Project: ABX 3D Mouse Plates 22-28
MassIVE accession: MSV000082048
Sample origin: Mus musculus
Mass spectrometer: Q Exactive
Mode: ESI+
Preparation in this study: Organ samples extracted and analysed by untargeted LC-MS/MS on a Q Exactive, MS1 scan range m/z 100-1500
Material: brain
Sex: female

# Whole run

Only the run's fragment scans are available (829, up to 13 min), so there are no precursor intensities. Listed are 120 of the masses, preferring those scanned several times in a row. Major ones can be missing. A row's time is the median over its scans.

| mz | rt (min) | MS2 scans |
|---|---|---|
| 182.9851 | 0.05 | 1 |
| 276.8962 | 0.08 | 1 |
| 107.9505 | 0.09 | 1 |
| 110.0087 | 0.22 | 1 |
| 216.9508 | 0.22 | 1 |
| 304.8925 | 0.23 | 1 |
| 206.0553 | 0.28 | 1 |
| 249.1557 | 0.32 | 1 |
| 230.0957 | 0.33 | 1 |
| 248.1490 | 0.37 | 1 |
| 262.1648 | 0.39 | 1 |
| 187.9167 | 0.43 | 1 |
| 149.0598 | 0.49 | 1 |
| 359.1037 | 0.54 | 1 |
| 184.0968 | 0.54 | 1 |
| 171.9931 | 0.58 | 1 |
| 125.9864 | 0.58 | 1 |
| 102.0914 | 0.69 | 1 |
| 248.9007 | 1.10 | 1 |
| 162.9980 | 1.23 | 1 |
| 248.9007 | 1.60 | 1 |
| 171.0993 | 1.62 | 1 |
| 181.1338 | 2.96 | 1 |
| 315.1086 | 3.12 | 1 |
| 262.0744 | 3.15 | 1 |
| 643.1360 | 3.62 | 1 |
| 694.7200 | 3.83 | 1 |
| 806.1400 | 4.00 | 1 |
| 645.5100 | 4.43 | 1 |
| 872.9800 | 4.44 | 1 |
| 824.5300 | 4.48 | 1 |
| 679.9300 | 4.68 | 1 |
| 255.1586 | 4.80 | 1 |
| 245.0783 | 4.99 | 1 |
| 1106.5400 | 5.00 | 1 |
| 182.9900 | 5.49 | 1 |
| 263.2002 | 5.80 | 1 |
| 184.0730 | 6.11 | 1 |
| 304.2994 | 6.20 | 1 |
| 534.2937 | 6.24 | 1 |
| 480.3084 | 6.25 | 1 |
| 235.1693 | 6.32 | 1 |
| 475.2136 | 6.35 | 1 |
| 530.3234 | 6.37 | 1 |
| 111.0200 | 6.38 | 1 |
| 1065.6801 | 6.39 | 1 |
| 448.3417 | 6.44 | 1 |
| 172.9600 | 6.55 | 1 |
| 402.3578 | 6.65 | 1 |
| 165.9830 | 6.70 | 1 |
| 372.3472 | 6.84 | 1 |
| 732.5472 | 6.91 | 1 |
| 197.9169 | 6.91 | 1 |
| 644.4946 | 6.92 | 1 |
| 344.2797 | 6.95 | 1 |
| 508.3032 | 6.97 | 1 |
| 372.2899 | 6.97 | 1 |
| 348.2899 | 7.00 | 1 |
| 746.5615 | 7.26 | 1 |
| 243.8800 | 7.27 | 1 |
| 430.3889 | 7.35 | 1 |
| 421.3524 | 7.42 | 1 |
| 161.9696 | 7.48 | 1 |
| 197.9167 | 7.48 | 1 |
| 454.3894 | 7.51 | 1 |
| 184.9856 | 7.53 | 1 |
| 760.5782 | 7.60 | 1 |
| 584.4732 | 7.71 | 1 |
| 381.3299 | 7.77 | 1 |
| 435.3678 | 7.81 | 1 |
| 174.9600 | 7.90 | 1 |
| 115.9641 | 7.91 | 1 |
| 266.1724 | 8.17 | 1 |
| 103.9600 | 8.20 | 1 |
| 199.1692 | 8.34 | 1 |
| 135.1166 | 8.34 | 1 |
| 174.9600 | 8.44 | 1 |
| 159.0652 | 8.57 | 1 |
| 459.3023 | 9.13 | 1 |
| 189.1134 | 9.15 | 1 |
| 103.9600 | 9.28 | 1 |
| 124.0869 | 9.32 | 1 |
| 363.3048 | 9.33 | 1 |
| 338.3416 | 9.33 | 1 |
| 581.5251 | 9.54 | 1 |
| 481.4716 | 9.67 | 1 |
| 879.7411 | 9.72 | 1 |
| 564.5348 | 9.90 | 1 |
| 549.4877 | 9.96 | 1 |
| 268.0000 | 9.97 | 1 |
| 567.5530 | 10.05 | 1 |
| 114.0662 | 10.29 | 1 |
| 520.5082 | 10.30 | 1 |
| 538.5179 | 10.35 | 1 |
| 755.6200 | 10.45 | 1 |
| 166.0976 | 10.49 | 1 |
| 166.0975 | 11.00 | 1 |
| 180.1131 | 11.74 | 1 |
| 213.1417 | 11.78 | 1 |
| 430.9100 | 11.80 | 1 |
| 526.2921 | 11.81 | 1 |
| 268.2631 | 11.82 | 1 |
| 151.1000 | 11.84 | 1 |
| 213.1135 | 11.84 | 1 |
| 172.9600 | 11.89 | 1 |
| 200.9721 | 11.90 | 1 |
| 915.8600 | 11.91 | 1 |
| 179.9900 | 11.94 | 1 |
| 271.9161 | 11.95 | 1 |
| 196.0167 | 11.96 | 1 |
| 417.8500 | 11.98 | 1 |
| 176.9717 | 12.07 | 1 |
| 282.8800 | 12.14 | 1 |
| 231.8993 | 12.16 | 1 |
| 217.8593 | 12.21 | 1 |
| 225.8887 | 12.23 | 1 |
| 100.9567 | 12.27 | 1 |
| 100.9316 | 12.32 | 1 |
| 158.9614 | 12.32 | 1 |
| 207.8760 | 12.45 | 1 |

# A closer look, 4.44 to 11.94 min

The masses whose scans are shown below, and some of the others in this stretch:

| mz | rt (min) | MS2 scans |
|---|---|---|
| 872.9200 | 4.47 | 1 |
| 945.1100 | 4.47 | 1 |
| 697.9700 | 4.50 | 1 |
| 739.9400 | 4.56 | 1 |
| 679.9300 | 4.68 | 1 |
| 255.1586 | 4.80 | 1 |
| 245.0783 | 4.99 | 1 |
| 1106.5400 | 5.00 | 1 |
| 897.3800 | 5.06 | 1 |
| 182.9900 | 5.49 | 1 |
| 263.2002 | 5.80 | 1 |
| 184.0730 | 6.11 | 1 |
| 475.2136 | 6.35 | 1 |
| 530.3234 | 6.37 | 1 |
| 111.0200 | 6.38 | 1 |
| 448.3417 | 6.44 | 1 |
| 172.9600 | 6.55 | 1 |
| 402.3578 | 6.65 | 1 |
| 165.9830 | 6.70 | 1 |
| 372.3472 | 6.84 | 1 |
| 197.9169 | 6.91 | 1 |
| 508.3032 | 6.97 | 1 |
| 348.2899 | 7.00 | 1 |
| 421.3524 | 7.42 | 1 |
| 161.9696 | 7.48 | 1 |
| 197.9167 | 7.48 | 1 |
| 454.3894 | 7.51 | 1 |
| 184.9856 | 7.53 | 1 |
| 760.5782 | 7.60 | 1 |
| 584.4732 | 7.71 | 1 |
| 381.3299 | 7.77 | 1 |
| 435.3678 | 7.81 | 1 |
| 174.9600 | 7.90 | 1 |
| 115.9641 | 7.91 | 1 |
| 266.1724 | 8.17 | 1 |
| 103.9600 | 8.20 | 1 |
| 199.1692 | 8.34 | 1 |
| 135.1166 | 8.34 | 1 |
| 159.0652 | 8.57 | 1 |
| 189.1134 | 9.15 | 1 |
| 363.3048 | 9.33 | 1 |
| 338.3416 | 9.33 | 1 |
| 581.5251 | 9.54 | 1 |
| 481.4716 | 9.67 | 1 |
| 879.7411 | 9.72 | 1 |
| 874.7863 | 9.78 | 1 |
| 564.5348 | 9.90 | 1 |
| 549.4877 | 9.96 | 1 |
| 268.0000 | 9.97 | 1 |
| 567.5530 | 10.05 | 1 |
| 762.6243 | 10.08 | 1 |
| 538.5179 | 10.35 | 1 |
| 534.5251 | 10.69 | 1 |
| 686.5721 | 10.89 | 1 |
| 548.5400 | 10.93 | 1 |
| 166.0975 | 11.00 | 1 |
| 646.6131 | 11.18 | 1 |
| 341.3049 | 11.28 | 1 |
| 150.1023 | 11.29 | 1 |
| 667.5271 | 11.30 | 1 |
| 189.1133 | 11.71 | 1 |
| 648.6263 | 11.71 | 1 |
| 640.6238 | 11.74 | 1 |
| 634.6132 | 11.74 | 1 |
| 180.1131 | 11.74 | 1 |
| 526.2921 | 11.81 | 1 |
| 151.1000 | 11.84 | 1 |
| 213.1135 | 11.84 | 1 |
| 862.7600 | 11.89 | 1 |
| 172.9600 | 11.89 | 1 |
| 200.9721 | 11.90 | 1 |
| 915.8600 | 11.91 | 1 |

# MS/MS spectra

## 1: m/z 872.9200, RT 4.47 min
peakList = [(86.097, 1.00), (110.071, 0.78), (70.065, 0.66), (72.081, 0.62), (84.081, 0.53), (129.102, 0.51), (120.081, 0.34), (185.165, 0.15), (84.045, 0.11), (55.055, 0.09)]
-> Small ions: 129.102 C6H13N2O+, 120.081 C8H10N+, 110.071 C5H8N3+, 86.097 C5H12N+, 84.081 C5H10N+, 84.045 C4H6NO+, 72.081 C4H10N+, 70.065 C4H8N+, 55.055 C4H7+.

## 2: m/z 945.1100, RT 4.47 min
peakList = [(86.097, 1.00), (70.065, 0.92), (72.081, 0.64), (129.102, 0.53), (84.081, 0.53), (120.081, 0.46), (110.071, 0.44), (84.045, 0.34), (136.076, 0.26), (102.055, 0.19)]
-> Small ions: 136.076 C8H10NO+, 129.102 C6H13N2O+, 120.081 C8H10N+, 110.071 C5H8N3+, 102.055 C4H8NO2+, 86.097 C5H12N+, 84.081 C5H10N+, 84.045 C4H6NO+, 72.081 C4H10N+, 70.065 C4H8N+.

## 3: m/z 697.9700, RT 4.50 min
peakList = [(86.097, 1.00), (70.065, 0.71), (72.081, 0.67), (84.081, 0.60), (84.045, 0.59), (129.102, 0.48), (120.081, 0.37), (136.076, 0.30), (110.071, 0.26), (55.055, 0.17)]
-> Small ions: 136.076 C8H10NO+, 129.102 C6H13N2O+, 120.081 C8H10N+, 110.071 C5H8N3+, 86.097 C5H12N+, 84.081 C5H10N+, 84.045 C4H6NO+, 72.081 C4H10N+, 70.065 C4H8N+, 55.055 C4H7+.

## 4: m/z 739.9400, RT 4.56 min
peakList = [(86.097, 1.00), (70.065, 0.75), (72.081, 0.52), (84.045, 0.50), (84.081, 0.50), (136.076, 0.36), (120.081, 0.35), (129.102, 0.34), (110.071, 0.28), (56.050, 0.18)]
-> Small ions: 136.076 C8H10NO+, 129.102 C6H13N2O+, 120.081 C8H10N+, 110.071 C5H8N3+, 86.097 C5H12N+, 84.081 C5H10N+, 84.045 C4H6NO+, 72.081 C4H10N+, 70.065 C4H8N+, 56.050 C3H6N+.

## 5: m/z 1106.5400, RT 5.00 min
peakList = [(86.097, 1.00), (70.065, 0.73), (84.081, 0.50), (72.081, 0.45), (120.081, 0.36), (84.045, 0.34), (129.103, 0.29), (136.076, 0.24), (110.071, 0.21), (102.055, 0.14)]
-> Small ions: 136.076 C8H10NO+, 129.103 C6H13N2O+, 120.081 C8H10N+, 110.071 C5H8N3+, 102.055 C4H8NO2+, 86.097 C5H12N+, 84.081 C5H10N+, 84.045 C4H6NO+, 72.081 C4H10N+, 70.065 C4H8N+.

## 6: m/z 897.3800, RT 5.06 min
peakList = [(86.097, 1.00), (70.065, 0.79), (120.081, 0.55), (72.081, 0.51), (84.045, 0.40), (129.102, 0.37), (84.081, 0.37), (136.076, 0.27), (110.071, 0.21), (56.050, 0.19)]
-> Small ions: 136.076 C8H10NO+, 129.102 C6H13N2O+, 120.081 C8H10N+, 110.071 C5H8N3+, 86.097 C5H12N+, 84.081 C5H10N+, 84.045 C4H6NO+, 72.081 C4H10N+, 70.065 C4H8N+, 56.050 C3H6N+.

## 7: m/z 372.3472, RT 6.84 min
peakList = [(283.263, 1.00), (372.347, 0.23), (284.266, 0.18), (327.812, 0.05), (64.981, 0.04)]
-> The ion is C22H46NO3+.
Fragment ions:
372.347 precursor
283.263 C18H35O2+ (C4H11NO lost)

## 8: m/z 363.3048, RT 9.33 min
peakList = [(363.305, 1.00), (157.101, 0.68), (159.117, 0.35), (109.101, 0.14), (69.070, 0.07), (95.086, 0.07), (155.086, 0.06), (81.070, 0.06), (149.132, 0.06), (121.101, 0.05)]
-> Precursor ion composition C27H39+; no structure assigned.
Fragment ions:
363.305 precursor
159.117 C12H15+
157.101 C12H13+
155.086 C12H11+
149.132 C11H17+
121.101 C9H13+
109.101 C8H13+
95.086 C7H11+
81.070 C6H9+
69.070 C5H9+

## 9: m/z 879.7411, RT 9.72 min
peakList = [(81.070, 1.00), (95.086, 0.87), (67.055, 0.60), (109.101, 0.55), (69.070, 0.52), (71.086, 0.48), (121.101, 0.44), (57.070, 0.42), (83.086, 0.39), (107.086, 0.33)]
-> C55H100NaO6+; most likely C55H100O6 as [M+Na]+. No structure assigned. Likely class: Glycerolipids.
Fragment ions:
121.101 C9H13+
109.101 C8H13+
107.086 C8H11+
95.086 C7H11+
83.086 C6H11+
81.070 C6H9+
71.086 C5H11+
69.070 C5H9+
67.055 C5H7+
57.070 C4H9+

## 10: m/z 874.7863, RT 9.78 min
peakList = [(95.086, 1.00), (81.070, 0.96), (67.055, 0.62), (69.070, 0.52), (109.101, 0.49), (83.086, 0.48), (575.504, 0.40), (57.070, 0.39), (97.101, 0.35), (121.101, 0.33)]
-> Comes out with scan 9, and the two masses fit one molecule, C55H100O6, as [M+Na]+ there and [M+NH4]+ here. triacylglycerol; TG 52:3; C55H100O6; [M+NH4]+. Only the total of carbons and double bonds is known.
Fragment ions:
575.504 C37H67O4+
121.101 C9H13+
109.101 C8H13+
97.101 C7H13+
95.086 C7H11+
83.086 C6H11+
81.070 C6H9+
69.070 C5H9+
67.055 C5H7+
57.070 C4H9+

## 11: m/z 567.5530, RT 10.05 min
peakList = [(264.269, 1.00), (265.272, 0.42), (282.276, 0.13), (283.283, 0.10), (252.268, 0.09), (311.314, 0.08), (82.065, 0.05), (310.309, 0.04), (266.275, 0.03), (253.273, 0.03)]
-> A weak lead: Cer 36:1;O2, C36H71NO3, [M+H]+. What was isolated is the M+1 isotope of that ion.

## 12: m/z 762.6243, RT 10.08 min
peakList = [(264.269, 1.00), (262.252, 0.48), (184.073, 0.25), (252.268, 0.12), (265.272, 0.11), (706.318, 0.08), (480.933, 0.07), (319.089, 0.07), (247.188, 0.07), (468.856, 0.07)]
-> Best ion formula, uncertain: C46H84NO7+.
Fragment ions:
264.269 C18H34N+
262.252 C18H32N+
252.268 C17H34N+

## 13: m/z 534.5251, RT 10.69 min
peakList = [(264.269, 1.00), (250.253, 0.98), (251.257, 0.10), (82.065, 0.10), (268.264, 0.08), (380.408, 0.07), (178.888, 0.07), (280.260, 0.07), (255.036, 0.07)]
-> Fragments are those of a ceramide. Mass fits Cer 35:1;O2, C35H69NO3, as [M+H-H2O]+. Sum composition; the individual chains are not resolved.
Fragment ions:
268.264 C17H34NO+
264.269 C18H34N+
250.253 C17H32N+
82.065 C5H8N+

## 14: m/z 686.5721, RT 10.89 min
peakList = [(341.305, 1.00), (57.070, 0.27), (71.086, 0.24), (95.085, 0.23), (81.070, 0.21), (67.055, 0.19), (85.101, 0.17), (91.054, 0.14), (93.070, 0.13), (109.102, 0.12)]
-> Best ion formula, uncertain: C43H76NO5+.
Fragment ions:
341.305 C21H41O3+
109.102 C8H13+
95.085 C7H11+
93.070 C7H9+
91.054 C7H7+
85.101 C6H13+
81.070 C6H9+
71.086 C5H11+
67.055 C5H7+
57.070 C4H9+

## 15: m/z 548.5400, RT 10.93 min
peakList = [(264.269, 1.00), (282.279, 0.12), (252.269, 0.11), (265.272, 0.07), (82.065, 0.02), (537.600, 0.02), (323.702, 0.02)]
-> The fragments point to ceramide: Cer 18:1;O2/18:0, C36H71NO3, [M+H-H2O]+.
Fragment ions:
282.279 C18H36NO+
264.269 C18H34N+
252.269 C17H34N+

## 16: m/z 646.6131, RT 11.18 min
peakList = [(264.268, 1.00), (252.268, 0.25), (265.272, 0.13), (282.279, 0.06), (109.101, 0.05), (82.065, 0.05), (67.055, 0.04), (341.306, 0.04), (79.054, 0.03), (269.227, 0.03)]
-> [M+H]+ of Cer 18:1;O2/24:2, C42H79NO3 (rule-based lipid annotation).
Fragment ions:
282.279 C18H36NO+
264.268 C18H34N+
252.268 C17H34N+
109.101 C8H13+
82.065 C5H8N+

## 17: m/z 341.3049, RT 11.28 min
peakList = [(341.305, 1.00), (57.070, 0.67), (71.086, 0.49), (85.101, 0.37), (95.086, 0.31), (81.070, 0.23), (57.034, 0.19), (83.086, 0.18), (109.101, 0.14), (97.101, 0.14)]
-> The ion is C21H41O3+. Likely class: Glycerolipids.
Fragment ions:
341.305 precursor
109.101 C8H13+
97.101 C7H13+
95.086 C7H11+
85.101 C6H13+
83.086 C6H11+
81.070 C6H9+
71.086 C5H11+
57.070 C4H9+
57.034 C3H5O+

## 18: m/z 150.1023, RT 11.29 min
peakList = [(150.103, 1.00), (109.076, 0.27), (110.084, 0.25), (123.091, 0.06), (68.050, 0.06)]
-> The ion is C8H12N3+.
Fragment ions:
150.103 precursor
123.091 C7H11N2+ (HCN lost)
109.076 C6H9N2+ (C2H3N lost)
68.050 C4H6N+ (C4H6N2 lost)

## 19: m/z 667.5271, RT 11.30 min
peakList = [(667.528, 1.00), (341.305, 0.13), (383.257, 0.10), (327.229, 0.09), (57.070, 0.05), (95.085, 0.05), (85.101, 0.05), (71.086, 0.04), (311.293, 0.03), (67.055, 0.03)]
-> C41H72NaO5+; most likely C41H72O5 as [M+Na]+. No structure assigned. Likely class: Glycerolipids.
Fragment ions:
667.528 precursor
383.257 C23H36NaO3+
341.305 C21H41O3+
327.229 C20H32NaO2+
95.085 C7H11+
85.101 C6H13+
71.086 C5H11+
67.055 C5H7+
57.070 C4H9+

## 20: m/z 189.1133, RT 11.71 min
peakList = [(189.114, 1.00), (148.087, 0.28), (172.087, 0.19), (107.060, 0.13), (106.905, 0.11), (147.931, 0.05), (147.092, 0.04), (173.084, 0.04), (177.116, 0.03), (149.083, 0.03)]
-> The ion is C10H13N4+. Possibly formed in the source.
Fragment ions:
189.114 precursor
172.087 C10H10N3+ (NH3 lost)
149.083 C7H9N4+ (C3H4 lost)
148.087 C8H10N3+ (C2H3N lost)
147.092 C9H11N2+ (CH2N2 lost)
107.060 C6H7N2+ (C4H6N2 lost)

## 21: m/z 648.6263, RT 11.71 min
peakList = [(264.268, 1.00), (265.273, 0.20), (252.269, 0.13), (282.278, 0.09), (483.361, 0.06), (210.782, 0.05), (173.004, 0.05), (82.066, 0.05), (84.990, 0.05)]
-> [M+H]+ of Cer 18:1;O2/24:1, C42H81NO3 (rule-based lipid annotation).
Fragment ions:
282.278 C18H36NO+
264.268 C18H34N+
252.269 C17H34N+
82.066 C5H8N+

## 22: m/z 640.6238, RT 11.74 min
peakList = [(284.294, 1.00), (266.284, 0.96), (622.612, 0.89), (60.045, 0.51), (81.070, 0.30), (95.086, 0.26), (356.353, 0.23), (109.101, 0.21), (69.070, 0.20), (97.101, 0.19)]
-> C40H82NO4+; most likely C40H81NO4 as [M+H]+. No structure assigned. Likely class: Sphingolipids.
Fragment ions:
622.612 C40H80NO3+ (H2O lost)
356.353 C22H46NO2+
284.294 C18H38NO+
266.284 C18H36N+
109.101 C8H13+
97.101 C7H13+
95.086 C7H11+
81.070 C6H9+
69.070 C5H9+
60.045 C2H6NO+

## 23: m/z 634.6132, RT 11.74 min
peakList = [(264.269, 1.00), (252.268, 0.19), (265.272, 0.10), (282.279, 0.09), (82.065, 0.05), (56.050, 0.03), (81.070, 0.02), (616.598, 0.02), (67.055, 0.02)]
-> Level 3: Cer 18:1;O2/23:1 | C41H79NO3 | [M+H]+. Double-bond positions are not determined.
Fragment ions:
282.279 C18H36NO+
264.269 C18H34N+
252.268 C17H34N+
82.065 C5H8N+

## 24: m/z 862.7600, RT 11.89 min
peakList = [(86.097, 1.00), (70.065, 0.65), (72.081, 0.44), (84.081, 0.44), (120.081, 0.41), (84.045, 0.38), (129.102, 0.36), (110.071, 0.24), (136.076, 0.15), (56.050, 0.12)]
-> Small ions: 136.076 C8H10NO+, 129.102 C6H13N2O+, 120.081 C8H10N+, 110.071 C5H8N3+, 86.097 C5H12N+, 84.081 C5H10N+, 84.045 C4H6NO+, 72.081 C4H10N+, 70.065 C4H8N+, 56.050 C3H6N+.

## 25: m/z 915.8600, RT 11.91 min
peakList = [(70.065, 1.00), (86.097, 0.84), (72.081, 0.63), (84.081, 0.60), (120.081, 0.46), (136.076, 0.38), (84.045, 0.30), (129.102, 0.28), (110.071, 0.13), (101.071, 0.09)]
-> Small ions: 136.076 C8H10NO+, 129.102 C6H13N2O+, 120.081 C8H10N+, 110.071 C5H8N3+, 101.071 C4H9N2O+, 86.097 C5H12N+, 84.081 C5H10N+, 84.045 C4H6NO+, 72.081 C4H10N+, 70.065 C4H8N+.

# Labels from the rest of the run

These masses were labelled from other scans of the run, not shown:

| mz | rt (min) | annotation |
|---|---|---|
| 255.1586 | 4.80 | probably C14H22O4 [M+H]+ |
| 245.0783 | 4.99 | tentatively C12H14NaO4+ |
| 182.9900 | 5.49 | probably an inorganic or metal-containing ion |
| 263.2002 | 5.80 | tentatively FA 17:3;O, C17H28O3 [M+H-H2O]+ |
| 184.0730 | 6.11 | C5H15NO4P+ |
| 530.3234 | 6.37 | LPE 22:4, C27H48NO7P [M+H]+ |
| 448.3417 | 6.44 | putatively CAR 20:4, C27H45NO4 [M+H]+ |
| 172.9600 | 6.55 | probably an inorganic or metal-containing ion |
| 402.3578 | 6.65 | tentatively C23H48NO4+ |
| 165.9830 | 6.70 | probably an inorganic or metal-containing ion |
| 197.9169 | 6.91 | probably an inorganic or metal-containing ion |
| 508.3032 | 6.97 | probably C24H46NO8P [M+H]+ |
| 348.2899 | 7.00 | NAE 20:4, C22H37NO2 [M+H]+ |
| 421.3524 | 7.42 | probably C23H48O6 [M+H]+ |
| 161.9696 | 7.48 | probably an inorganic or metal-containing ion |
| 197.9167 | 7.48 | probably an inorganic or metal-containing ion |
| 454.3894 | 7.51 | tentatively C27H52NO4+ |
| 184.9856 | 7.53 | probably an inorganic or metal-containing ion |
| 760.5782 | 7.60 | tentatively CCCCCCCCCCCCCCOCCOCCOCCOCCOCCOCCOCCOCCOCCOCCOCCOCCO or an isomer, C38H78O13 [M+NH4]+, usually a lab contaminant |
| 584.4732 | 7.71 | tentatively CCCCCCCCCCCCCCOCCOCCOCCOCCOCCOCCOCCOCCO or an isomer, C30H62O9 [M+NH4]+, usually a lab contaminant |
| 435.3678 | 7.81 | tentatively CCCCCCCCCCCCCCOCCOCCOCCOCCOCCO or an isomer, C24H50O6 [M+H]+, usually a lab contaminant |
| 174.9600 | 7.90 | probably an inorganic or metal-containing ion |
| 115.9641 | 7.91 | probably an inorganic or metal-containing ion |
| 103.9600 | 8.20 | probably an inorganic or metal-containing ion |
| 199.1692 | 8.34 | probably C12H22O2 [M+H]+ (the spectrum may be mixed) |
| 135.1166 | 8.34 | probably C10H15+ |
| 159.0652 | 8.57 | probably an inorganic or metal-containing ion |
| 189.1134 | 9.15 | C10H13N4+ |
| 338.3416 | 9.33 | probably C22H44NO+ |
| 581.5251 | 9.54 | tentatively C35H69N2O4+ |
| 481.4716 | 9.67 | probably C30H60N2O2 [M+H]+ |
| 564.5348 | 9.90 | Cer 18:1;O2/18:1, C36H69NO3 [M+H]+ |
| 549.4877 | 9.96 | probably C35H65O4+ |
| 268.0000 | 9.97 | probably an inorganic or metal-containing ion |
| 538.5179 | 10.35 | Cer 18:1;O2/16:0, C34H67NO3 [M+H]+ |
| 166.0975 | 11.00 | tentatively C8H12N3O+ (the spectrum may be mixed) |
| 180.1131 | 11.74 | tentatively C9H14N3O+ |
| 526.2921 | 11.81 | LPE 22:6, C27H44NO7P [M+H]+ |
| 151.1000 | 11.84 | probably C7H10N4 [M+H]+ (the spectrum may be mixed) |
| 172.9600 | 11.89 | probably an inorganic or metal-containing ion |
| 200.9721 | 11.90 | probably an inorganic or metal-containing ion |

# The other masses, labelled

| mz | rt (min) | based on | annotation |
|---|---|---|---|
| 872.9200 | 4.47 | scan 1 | not assigned |
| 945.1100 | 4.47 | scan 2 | not assigned |
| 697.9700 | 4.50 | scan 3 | not assigned |
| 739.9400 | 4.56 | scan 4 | not assigned |
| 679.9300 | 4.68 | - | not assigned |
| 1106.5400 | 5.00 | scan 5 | not assigned |
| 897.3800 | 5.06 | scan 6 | not assigned |
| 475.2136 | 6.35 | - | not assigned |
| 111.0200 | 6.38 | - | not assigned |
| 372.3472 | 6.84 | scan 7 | C22H46NO3+ |
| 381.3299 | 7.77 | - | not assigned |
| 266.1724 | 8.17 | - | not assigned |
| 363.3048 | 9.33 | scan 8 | C27H39+ |
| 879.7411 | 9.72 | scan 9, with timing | probably [M+Na]+ of the molecule that gives 874.7863 (TG 52:3) |
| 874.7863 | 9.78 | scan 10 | TG 52:3, C55H100O6 [M+NH4]+ |
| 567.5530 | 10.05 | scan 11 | perhaps an isotope peak of C36H72NO3+ |
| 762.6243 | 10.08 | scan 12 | tentatively C46H84NO7+ |
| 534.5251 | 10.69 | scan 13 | Cer 35:1;O2, C35H69NO3 [M+H-H2O]+ |
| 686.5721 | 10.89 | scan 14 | tentatively C43H76NO5+ |
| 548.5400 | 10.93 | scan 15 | Cer 18:1;O2/18:0, C36H71NO3 [M+H-H2O]+ |
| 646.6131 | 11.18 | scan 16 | Cer 18:1;O2/24:2, C42H79NO3 [M+H]+ |
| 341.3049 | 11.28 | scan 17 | C21H41O3+ |
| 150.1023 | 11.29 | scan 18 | C8H12N3+ |
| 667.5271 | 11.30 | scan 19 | probably C41H72O5 [M+Na]+ |
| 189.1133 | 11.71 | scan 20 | C10H13N4+ |
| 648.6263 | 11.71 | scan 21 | Cer 18:1;O2/24:1, C42H81NO3 [M+H]+ |
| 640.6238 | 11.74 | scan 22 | probably C40H81NO4 [M+H]+ |
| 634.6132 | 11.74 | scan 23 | Cer 18:1;O2/23:1, C41H79NO3 [M+H]+ |
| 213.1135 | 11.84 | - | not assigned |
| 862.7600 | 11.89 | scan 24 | not assigned |
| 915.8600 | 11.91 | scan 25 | not assigned |

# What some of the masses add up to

- At 9.78 min, 2 masses probably come from one molecule, TG 52:3 (C55H100O6): 874.7863 [M+NH4]+ and 879.7411 [M+Na]+.